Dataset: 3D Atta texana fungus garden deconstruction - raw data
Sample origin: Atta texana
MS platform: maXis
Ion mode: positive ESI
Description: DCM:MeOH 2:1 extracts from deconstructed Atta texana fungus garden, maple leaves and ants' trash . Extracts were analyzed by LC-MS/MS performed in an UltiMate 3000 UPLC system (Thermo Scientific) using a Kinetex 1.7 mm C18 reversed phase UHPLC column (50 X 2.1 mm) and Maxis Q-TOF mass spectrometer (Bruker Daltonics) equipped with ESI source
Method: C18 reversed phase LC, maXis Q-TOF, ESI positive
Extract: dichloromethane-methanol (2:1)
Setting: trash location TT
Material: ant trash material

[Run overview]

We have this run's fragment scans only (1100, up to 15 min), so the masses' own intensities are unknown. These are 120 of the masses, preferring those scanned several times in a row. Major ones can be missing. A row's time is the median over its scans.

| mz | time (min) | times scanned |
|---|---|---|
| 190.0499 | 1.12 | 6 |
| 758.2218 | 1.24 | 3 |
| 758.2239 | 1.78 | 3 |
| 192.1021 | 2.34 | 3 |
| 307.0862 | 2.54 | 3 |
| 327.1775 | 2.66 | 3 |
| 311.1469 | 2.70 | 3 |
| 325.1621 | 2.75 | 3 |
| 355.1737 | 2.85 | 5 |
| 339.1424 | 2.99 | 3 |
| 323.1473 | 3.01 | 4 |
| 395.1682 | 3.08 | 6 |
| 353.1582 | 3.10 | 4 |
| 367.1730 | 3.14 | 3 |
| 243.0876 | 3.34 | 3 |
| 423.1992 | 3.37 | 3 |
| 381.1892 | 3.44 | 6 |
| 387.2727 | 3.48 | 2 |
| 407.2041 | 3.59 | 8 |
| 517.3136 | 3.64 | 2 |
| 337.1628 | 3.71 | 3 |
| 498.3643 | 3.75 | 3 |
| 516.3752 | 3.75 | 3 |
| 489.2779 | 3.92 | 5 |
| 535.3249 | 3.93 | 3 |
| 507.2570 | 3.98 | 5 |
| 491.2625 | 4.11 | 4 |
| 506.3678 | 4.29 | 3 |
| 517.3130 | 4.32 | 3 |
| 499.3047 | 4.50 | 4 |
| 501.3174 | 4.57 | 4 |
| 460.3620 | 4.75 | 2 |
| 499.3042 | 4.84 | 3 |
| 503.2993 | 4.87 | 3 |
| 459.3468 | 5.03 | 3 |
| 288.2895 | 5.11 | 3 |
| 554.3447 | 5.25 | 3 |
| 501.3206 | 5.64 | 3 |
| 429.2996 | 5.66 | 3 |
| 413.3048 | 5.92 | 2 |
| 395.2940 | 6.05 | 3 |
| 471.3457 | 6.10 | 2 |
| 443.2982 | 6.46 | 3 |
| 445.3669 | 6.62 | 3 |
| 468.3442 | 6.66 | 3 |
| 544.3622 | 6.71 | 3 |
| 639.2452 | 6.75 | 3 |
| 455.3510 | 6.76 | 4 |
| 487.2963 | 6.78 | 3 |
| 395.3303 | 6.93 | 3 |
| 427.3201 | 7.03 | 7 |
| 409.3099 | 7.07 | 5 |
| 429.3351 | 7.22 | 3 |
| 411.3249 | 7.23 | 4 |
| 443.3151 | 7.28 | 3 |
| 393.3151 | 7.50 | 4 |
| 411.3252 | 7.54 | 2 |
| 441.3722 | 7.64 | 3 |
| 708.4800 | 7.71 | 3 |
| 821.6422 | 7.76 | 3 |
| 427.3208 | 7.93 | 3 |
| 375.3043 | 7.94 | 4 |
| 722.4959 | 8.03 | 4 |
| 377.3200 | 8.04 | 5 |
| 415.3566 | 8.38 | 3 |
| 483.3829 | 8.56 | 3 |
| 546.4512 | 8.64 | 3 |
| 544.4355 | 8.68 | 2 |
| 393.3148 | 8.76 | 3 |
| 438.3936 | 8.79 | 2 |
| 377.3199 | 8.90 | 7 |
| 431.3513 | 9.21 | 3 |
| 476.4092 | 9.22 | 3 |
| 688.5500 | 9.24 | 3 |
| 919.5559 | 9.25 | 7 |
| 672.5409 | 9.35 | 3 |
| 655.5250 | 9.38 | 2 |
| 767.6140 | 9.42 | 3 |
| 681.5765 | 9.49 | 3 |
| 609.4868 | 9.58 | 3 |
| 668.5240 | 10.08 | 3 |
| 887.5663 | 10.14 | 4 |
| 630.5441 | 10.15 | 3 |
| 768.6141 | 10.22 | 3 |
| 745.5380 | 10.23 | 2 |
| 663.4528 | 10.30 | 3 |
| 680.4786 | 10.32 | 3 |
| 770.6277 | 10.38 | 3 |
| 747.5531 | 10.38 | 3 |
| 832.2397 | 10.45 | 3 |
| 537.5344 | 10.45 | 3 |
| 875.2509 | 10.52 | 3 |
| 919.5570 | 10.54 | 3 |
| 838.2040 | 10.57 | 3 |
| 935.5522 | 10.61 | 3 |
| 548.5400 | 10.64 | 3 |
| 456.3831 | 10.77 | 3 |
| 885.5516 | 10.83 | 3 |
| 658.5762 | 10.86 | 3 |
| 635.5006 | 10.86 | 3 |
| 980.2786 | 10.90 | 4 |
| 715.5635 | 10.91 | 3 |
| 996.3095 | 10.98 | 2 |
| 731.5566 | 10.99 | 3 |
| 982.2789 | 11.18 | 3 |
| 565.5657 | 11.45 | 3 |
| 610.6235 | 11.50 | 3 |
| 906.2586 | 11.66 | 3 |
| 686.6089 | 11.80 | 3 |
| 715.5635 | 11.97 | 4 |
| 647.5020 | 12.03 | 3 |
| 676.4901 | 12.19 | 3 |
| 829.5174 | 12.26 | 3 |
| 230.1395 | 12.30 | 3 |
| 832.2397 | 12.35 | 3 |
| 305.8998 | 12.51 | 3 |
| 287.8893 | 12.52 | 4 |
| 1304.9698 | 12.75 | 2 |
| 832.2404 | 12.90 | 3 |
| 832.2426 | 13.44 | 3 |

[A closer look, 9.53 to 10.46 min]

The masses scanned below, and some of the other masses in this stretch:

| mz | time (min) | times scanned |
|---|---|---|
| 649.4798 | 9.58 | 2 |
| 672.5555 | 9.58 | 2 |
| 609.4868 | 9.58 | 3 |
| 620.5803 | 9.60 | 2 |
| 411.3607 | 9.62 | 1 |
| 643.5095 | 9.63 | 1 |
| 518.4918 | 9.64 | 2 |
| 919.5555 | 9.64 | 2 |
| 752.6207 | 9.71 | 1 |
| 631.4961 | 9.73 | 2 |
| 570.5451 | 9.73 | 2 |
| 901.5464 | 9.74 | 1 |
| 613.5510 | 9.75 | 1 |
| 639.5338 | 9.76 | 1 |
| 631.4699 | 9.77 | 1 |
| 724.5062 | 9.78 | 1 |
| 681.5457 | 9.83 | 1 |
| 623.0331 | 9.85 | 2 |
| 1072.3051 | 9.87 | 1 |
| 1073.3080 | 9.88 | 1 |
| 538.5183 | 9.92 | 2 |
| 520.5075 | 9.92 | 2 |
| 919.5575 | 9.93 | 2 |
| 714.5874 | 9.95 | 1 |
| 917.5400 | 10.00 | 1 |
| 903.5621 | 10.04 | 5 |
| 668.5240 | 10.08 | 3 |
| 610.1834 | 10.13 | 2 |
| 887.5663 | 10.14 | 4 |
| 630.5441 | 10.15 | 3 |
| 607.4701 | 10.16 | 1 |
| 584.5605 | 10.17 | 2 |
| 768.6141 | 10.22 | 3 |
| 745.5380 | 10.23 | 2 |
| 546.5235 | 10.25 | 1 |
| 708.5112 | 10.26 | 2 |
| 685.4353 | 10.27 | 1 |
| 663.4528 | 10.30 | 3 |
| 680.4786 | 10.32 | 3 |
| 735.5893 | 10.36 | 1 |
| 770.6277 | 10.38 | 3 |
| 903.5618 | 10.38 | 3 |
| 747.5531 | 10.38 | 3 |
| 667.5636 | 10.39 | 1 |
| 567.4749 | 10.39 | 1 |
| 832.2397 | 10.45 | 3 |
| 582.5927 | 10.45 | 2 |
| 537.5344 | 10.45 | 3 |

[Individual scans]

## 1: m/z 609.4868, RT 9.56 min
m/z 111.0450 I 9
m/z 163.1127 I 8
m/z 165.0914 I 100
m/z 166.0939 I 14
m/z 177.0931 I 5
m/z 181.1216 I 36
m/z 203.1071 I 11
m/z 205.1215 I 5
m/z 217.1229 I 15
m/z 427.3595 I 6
Tentative composition C40H65O4+.
Peaks:
  217.1229: C14H17O2+
  205.1215: C13H17O2+
  203.1071: C13H15O2+
  181.1216: C11H17O2+
  165.0914: C10H13O2+

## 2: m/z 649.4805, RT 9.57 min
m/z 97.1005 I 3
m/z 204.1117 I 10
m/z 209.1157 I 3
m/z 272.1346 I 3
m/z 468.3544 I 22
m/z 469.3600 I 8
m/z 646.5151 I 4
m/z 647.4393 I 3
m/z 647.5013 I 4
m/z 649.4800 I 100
Small ions: 97.1005 C7H13+.

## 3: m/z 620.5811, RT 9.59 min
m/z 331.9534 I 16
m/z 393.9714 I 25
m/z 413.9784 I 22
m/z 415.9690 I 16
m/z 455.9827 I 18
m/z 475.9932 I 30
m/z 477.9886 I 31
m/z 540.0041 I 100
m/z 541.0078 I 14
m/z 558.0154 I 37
Likely inorganic or metal-containing ion.

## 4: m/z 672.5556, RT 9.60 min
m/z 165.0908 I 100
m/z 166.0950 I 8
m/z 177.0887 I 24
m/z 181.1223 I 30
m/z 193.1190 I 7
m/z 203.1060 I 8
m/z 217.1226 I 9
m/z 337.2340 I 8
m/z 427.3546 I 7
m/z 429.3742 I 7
Tentative composition C42H74NO5+. A better scan would help confirm this.
Peaks:
  429.3742: C29H49O2+
  427.3546: C29H47O2+
  217.1226: C14H17O2+
  203.1060: C13H15O2+
  181.1223: C11H17O2+
  165.0908: C10H13O2+

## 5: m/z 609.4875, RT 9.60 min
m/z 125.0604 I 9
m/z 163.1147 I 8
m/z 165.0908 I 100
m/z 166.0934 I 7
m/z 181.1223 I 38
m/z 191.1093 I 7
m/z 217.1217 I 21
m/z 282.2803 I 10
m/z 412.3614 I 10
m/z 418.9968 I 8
Tentative composition C40H65O4+.
Peaks:
  217.1217: C14H17O2+
  181.1223: C11H17O2+
  165.0908: C10H13O2+
  125.0604: C7H9O2+

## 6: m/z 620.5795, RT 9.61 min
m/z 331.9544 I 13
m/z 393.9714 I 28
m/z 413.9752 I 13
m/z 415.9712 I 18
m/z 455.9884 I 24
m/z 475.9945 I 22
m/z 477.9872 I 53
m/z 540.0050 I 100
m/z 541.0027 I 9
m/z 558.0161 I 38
Likely inorganic or metal-containing ion.

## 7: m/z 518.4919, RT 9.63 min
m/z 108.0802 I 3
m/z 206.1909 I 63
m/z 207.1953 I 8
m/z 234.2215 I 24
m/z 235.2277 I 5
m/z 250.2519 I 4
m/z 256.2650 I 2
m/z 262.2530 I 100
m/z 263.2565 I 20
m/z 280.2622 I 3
Ion C34H64NO2+, likely [M+H-H2O]+ of C34H65NO3; structure open.
Peaks:
  262.2530: C18H32N+
  250.2519: C17H32N+
  234.2215: C16H28N+
  206.1909: C14H24N+

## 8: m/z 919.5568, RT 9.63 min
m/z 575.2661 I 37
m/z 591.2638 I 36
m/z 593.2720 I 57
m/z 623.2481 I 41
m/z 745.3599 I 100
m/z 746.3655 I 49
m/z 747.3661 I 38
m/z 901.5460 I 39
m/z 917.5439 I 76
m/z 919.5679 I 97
Tentative composition C55H75N4O8+. A better scan would help confirm this.
Peaks:
  919.5679: C55H75N4O8+ (precursor)
  901.5460: C55H73N4O7+ (H2O lost)
  747.3661: C45H51N2O8+ (C10H24N2 lost)
  745.3599: C46H51NO8+•
  623.2481: C35H35N4O7+
  593.2720: C32H39N3O8+•
  591.2638: C37H37NO6+•

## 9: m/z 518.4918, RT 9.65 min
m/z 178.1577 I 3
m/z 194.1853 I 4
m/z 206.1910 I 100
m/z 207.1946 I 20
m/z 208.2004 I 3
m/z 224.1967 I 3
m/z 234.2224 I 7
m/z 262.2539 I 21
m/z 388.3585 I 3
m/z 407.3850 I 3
Ion C34H64NO2+, likely [M+H-H2O]+ of C34H65NO3; structure open. A better scan would help confirm this.
Peaks:
  262.2539: C18H32N+
  234.2224: C16H28N+
  206.1910: C14H24N+

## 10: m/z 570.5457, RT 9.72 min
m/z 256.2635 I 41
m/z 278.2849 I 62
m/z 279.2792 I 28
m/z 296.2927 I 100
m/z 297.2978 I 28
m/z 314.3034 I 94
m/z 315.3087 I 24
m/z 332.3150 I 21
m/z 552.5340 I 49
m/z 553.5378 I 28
Ion formula C35H72NO4+; adduct and structure open. A better scan would help confirm this.

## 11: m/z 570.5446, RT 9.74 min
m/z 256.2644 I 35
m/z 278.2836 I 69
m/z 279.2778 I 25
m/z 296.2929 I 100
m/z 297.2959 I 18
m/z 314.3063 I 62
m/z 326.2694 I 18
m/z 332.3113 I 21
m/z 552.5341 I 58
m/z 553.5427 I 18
Ion formula C35H72NO4+; adduct and structure open.
Peaks:
  552.5341: C35H70NO3+ (H2O lost)
  314.3063: C19H40NO2+
  278.2836: C19H36N+
  256.2644: C16H34NO+

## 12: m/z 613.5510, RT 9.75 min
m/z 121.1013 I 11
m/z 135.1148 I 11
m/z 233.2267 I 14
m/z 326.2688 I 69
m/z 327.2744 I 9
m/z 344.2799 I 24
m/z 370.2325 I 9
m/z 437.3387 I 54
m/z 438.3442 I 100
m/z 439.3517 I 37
Small ions: 121.1013 C9H13+.

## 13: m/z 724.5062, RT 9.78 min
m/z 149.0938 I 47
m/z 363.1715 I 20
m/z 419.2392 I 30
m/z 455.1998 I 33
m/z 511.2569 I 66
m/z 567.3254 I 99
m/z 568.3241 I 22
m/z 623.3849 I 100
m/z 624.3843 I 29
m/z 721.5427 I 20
No confident match or formula.

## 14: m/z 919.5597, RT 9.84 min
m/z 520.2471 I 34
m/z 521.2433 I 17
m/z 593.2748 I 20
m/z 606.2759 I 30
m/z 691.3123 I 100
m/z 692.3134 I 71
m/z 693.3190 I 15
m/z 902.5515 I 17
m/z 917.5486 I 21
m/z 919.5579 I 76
Tentative composition C55H75N4O8+. A better scan would help confirm this.
Peaks:
  919.5579: C55H75N4O8+ (precursor)
  902.5515: C55H74N4O7+•
  691.3123: C40H43N4O7+
  593.2748: C35H37N4O5+
  521.2433: C33H33N2O4+
  520.2471: C34H34NO4+

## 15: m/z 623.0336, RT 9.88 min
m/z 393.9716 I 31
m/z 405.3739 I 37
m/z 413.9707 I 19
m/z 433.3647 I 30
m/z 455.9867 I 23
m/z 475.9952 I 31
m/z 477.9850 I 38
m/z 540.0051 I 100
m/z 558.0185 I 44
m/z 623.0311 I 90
No annotation.

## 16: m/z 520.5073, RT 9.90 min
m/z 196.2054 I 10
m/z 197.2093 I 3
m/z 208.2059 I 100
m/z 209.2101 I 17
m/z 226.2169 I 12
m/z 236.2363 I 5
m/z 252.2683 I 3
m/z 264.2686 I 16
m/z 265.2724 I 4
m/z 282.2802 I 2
Ion formula C34H66NO2+; adduct and structure open. Likely class: Sphingolipids.
Peaks:
  264.2686: C18H34N+
  236.2363: C16H30N+
  226.2169: C14H28NO+
  208.2059: C14H26N+
  196.2054: C13H26N+

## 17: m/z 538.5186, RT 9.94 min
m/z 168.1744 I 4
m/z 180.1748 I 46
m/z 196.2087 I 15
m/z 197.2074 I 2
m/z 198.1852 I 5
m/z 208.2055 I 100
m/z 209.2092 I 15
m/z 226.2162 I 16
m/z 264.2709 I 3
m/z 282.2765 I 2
A weak lead: Cer 34:1;O2, C34H67NO3, [M+H]+.
Peaks:
  226.2162: C14H28NO+
  208.2055: C14H26N+
  198.1852: C12H24NO+
  180.1748: C12H22N+

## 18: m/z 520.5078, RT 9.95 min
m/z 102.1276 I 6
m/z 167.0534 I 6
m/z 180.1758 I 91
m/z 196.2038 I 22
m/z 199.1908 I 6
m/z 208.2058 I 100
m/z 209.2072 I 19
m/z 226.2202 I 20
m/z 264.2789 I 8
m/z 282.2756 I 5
Appears at about the same time as scan 17, and together they fit one molecule, C34H67NO3, as [M+H]+ there and [M+H-H2O]+ here. The ion is then C34H66NO2+.

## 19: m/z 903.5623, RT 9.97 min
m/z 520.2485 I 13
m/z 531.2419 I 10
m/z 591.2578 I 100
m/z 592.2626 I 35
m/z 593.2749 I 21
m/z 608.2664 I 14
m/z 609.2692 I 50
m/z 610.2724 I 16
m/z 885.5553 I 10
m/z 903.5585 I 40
Ion C55H75N4O7+, likely [M+H]+ of C55H74N4O7; structure open. Likely class: Tetrapyrroles and derivatives.
Peaks:
  903.5585: C55H75N4O7+ (precursor)
  885.5553: C55H73N4O6+ (H2O lost)
  609.2692: C35H37N4O6+
  608.2664: C37H38NO7+
  593.2749: C35H37N4O5+
  591.2578: C35H35N4O5+
  520.2485: C34H34NO4+

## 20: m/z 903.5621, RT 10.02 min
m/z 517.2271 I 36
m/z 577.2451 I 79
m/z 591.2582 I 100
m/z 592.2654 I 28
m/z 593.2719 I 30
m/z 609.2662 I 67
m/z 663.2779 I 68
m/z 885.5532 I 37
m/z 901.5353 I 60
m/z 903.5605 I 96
Tentative composition C55H75N4O7+.
Peaks:
  903.5605: C55H75N4O7+ (precursor)
  885.5532: C55H73N4O6+ (H2O lost)
  663.2779: C38H39N4O7+
  592.2654: C35H36N4O5+•
  591.2582: C35H35N4O5+
  577.2451: C34H33N4O5+
  517.2271: C34H31NO4+•

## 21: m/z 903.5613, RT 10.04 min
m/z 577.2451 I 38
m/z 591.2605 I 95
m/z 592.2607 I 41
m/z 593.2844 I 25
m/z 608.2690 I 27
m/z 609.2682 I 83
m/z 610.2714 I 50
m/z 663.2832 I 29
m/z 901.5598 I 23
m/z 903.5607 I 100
Tentative composition C55H75N4O7+.
Peaks:
  903.5607: C55H75N4O7+ (precursor)
  663.2832: C38H39N4O7+
  609.2682: C35H37N4O6+
  591.2605: C35H35N4O5+
  577.2451: C34H33N4O5+

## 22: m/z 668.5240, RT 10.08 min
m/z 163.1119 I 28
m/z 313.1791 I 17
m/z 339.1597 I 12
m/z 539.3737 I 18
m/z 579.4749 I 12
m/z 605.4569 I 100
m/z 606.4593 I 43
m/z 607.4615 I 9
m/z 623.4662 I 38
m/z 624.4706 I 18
Precursor loses C2H7N to 623.4662. Small ions: 163.1119 C11H15O+.

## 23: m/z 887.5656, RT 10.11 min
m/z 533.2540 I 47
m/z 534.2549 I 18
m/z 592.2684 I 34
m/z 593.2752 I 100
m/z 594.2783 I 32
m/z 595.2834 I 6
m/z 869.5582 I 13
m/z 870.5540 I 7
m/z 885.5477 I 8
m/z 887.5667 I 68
Ion C55H75N4O6+, likely [M+H]+ of C55H74N4O6; structure open.
Peaks:
  887.5667: C55H75N4O6+ (precursor)
  869.5582: C55H73N4O5+ (H2O lost)
  593.2752: C35H37N4O5+
  592.2684: C37H38NO6+
  533.2540: C33H33N4O3+

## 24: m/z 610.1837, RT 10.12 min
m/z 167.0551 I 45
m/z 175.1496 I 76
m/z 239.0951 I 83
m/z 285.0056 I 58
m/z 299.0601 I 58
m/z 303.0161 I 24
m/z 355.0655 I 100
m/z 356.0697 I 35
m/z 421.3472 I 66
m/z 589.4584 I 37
Likely siloxane background ion. A better scan would help confirm this.

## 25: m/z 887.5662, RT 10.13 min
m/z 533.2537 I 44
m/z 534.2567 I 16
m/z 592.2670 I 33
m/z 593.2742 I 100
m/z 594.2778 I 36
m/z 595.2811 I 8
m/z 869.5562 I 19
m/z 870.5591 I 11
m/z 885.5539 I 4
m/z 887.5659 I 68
Ion C55H75N4O6+, likely [M+H]+ of C55H74N4O6; structure open. Likely class: Tetrapyrroles and derivatives.
Peaks:
  887.5659: C55H75N4O6+ (precursor)
  869.5562: C55H73N4O5+ (H2O lost)
  593.2742: C35H37N4O5+
  592.2670: C37H38NO6+
  533.2537: C33H33N4O3+

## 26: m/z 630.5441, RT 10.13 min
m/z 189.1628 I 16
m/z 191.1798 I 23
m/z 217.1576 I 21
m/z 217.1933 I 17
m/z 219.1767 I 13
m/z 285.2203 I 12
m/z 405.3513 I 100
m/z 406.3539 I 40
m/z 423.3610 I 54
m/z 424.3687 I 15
Ion C40H72NO4+, likely [M+NH4]+ of C40H68O4; structure open. Much of the strong signal is not assigned to this ion.

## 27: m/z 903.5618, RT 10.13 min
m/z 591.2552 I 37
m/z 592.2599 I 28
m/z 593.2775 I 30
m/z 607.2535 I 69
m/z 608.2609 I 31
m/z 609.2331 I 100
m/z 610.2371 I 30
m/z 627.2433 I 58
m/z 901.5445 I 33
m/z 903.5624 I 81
Tentative composition C55H75N4O7+.
Peaks:
  903.5624: C55H75N4O7+ (precursor)
  609.2331: C34H33N4O7+
  608.2609: C37H38NO7+
  607.2535: C35H35N4O6+
  593.2775: C35H37N4O5+

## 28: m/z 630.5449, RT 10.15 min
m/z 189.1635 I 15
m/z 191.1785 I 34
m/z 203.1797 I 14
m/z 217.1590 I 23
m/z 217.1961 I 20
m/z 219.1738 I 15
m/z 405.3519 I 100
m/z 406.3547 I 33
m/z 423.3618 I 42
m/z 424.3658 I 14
Ion C40H72NO4+, likely [M+NH4]+ of C40H68O4; structure open. Much of the strong signal is not assigned to this ion.

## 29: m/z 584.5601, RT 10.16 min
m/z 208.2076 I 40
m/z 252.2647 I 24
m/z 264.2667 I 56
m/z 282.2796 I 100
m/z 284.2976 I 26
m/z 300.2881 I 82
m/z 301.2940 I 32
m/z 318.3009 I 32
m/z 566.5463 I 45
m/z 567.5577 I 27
Tentative composition C36H74NO4+. This spectrum alone may not be enough to confirm it.

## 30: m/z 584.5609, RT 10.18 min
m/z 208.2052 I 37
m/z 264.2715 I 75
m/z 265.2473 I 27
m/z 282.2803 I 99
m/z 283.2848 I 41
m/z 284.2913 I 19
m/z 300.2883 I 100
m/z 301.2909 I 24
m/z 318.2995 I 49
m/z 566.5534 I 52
Tentative composition C36H74NO4+. This spectrum alone may not be enough to confirm it.

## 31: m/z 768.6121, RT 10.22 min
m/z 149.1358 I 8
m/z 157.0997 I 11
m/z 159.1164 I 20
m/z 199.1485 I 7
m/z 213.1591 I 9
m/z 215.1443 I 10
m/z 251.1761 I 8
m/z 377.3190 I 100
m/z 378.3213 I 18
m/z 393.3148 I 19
Tentative composition C48H82NO6+.
Peaks:
  393.3148: C28H41O+
  377.3190: C28H41+
  199.1485: C15H19+
  159.1164: C12H15+

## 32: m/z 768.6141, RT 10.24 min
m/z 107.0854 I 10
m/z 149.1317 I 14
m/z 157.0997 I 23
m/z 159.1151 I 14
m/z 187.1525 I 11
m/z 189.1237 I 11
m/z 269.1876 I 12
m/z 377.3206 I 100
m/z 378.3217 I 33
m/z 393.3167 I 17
Tentative composition C48H82NO6+.
Peaks:
  393.3167: C28H41O+
  377.3206: C28H41+
  149.1317: C11H17+
  107.0854: C8H11+

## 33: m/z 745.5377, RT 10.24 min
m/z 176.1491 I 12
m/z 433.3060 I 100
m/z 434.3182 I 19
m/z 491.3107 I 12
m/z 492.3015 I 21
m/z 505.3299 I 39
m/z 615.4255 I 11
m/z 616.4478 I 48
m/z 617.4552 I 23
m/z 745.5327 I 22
No annotation.

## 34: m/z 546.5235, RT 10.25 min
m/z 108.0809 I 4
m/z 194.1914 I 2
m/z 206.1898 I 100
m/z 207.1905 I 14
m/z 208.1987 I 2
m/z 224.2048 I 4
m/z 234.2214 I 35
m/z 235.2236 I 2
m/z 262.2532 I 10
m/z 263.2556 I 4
A weak lead: Cer 36:2;O2, C36H69NO3, [M+H-H2O]+.
Peaks:
  262.2532: C18H32N+
  234.2214: C16H28N+
  206.1898: C14H24N+

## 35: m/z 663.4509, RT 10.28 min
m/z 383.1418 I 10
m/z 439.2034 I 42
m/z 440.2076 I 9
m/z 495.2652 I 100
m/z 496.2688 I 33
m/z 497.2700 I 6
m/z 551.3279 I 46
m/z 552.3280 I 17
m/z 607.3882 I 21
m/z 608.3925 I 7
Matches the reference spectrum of Tris(2,4-di-tert-butylphenyl)phosphate. Formula C42H63O4P, ion [M+H]+, structure CC(C)(C)c1ccc(OP(=O)(Oc2ccc(C(C)(C)C)cc2C(C)(C)C)Oc2ccc(C(C)(C)C)cc2C(C)(C)C)c(C(C)(C)C)c1.
Peaks:
  607.3882: C38H56O4P+ (C4H8 lost)
  551.3279: C34H48O4P+ (C8H16 lost)
  495.2652: C30H40O4P+ (C12H24 lost)
  439.2034: C26H32O4P+
  383.1418: C22H24O4P+

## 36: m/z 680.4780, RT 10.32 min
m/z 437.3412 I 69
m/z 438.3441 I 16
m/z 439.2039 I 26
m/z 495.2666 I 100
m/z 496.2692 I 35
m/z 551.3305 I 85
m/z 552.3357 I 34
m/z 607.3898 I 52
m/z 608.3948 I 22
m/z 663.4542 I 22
Elutes with scan 35, and together they fit one molecule, C42H63O4P, as [M+H]+ there and [M+NH4]+ here. [M+NH4]+ of C42H63O4P; best candidate, uncertain: Tris(2,4-di-tert-butylphenyl)phosphate, CC(C)(C)c1ccc(OP(=O)(Oc2ccc(C(C)(C)C)cc2C(C)(C)C)Oc2ccc(C(C)(C)C)cc2C(C)(C)C)c(C(C)(C)C)c1.
Peaks:
  663.4542: C42H64O4P+ (NH3 lost)
  607.3898: C38H56O4P+ (C4H11N lost)
  551.3305: C34H48O4P+ (C8H19N lost)
  495.2666: C30H40O4P+ (C12H27N lost)
  439.2039: C26H32O4P+
Structure candidates for C42H63O4P [M+NH4]+, most likely first:
  Tris(2,4-di-tert-butylphenyl)phosphate, CC(C)(C)c1ccc(OP(=O)(Oc2ccc(C(C)(C)C)cc2C(C)(C)C)Oc2ccc(C(C)(C)C)cc2C(C)(C)C)c(C(C)(C)C)c1, p=0.64
  tris(3,5-ditert-butylphenyl) phosphate, CC(C)(C)c1cc(OP(=O)(Oc2cc(C(C)(C)C)cc(C(C)(C)C)c2)Oc2cc(C(C)(C)C)cc(C(C)(C)C)c2)cc(C(C)(C)C)c1, p=0.09
  tris(2,5-ditert-butylphenyl) phosphate, CC(C)(C)c1ccc(C(C)(C)C)c(OP(=O)(Oc2cc(C(C)(C)C)ccc2C(C)(C)C)Oc2cc(C(C)(C)C)ccc2C(C)(C)C)c1, p=0.04
  none of these, p=0.23

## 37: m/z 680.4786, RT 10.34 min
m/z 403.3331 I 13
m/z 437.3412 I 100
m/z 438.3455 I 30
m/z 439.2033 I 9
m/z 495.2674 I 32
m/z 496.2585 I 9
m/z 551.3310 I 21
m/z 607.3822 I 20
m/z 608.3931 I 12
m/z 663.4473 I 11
Comes out with scan 35, and the two masses fit one molecule, C42H63O4P, as [M+H]+ there and [M+NH4]+ here. So this ion is probably C42H67NO4P+.

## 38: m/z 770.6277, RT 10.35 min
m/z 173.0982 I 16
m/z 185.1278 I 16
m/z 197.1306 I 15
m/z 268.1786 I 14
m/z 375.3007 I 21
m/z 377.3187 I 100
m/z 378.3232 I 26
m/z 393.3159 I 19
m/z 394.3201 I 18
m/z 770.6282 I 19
Unknown.

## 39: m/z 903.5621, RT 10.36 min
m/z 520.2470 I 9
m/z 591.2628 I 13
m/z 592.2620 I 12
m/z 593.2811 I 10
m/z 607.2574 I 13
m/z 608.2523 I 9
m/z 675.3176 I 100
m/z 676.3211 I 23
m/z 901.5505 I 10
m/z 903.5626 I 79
Tentative composition C55H75N4O7+. A better scan would help confirm this.
Peaks:
  903.5626: C55H75N4O7+ (precursor)
  675.3176: C40H43N4O6+
  607.2574: C35H35N4O6+
  591.2628: C35H35N4O5+
  520.2470: C34H34NO4+

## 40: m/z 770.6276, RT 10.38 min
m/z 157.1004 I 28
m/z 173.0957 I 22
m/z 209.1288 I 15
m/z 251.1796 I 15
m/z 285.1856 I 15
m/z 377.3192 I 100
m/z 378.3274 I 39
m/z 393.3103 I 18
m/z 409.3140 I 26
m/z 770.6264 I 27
Small ions: 157.1004 C12H13+.

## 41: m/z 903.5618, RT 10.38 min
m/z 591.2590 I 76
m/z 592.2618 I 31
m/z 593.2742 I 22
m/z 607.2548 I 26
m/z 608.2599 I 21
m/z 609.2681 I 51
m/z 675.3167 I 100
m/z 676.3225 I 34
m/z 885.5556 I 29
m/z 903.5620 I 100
Ion C55H75N4O7+, likely [M+H]+ of C55H74N4O7; structure open. A better scan would help confirm this.
Peaks:
  903.5620: C55H75N4O7+ (precursor)
  885.5556: C55H73N4O6+ (H2O lost)
  675.3167: C40H43N4O6+
  609.2681: C35H37N4O6+
  608.2599: C35H36N4O6+•
  607.2548: C35H35N4O6+
  593.2742: C35H37N4O5+
  591.2590: C35H35N4O5+

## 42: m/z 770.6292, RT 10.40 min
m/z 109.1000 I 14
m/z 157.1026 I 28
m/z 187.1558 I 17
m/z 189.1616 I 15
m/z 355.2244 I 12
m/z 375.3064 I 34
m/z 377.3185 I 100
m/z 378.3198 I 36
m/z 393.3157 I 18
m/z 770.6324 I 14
Tentative composition C48H84NO6+.
Peaks:
  770.6324: C48H84NO6+ (precursor)
  393.3157: C28H41O+
  377.3185: C28H41+

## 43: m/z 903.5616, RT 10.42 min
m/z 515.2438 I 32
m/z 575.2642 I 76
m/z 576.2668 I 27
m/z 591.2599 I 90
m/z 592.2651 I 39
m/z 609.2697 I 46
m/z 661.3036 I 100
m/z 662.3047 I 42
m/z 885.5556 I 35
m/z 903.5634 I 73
Ion C55H75N4O7+, likely [M+H]+ of C55H74N4O7; structure open. A better scan would help confirm this.
Peaks:
  903.5634: C55H75N4O7+ (precursor)
  885.5556: C55H73N4O6+ (H2O lost)
  661.3036: C39H41N4O6+
  609.2697: C35H37N4O6+
  591.2599: C35H35N4O5+
  575.2642: C35H35N4O4+

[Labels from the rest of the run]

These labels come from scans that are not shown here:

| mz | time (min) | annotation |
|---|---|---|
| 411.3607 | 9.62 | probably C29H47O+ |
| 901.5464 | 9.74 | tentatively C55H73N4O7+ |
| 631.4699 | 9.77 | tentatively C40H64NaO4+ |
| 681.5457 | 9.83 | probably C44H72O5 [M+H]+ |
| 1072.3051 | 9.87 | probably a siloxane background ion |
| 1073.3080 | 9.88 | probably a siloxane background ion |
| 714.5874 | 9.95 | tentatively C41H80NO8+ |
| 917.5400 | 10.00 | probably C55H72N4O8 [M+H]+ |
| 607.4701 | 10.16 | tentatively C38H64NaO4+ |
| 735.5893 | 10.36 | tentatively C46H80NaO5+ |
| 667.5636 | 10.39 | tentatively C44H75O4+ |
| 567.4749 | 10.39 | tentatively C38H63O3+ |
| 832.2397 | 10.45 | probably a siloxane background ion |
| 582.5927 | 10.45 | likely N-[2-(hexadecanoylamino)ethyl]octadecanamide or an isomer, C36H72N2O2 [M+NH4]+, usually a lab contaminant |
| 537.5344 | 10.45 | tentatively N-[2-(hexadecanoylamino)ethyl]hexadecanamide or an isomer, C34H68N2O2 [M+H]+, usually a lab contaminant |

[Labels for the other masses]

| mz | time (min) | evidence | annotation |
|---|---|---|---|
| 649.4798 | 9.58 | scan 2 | no label |
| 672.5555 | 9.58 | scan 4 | tentatively C42H74NO5+ |
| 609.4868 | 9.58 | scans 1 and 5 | tentatively C40H65O4+ |
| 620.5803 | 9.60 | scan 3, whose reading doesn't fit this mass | no label |
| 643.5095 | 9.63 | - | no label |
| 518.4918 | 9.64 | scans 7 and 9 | probably C34H65NO3 [M+H-H2O]+ |
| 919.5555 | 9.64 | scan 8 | tentatively C55H75N4O8+ |
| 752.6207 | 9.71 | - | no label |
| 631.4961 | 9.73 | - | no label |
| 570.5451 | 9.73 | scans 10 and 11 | probably C35H72NO4+ |
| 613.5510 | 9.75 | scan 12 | no label |
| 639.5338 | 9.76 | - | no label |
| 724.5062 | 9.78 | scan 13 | no label |
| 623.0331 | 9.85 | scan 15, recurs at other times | no label (perhaps background, or a peak's tail) |
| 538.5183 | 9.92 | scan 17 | tentatively Cer 34:1;O2, C34H67NO3 [M+H]+ |
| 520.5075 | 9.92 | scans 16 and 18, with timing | probably [M+H-H2O]+ of the molecule that gives 538.5183 (tentatively Cer 34:1;O2) |
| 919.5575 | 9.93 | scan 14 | tentatively C55H75N4O8+ |
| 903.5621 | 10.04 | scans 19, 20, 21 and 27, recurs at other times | probably C55H74N4O7 [M+H]+ (perhaps background, or a peak's tail) |
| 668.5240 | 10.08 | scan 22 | no label |
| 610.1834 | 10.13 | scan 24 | probably a siloxane background ion |
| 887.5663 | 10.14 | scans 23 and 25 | probably C55H74N4O6 [M+H]+ |
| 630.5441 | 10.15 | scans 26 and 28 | probably C40H68O4 [M+NH4]+ (the spectrum may be mixed) |
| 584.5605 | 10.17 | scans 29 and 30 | tentatively C36H74NO4+ |
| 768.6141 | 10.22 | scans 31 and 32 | tentatively C48H82NO6+ |
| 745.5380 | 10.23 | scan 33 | no label |
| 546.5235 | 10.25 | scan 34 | tentatively Cer 36:2;O2, C36H69NO3 [M+H-H2O]+ |
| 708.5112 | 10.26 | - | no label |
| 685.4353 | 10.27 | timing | probably [M+Na]+ of the molecule that gives 663.4528 (putatively Tris(2,4-di-tert-butylphenyl)phosphate), usually a lab contaminant |
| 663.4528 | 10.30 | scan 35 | putatively Tris(2,4-di-tert-butylphenyl)phosphate, C42H63O4P [M+H]+, usually a lab contaminant |
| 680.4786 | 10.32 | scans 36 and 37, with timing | probably [M+NH4]+ of the molecule that gives 663.4528 (putatively Tris(2,4-di-tert-butylphenyl)phosphate), usually a lab contaminant |
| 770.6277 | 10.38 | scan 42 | tentatively C48H84NO6+ |
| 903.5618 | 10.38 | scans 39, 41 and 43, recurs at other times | probably C55H74N4O7 [M+H]+ (perhaps background, or a peak's tail) |
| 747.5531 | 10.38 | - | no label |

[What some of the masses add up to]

- At 9.92 min, 2 masses probably come from one molecule, tentatively Cer 34:1;O2 (C34H67NO3): 538.5183 [M+H]+ and 520.5075 [M+H-H2O]+.
- At 10.30 min, 3 masses probably come from one molecule, putatively Tris(2,4-di-tert-butylphenyl)phosphate (C42H63O4P), usually a lab contaminant: 663.4528 [M+H]+, 685.4353 [M+Na]+ and 680.4786 [M+NH4]+.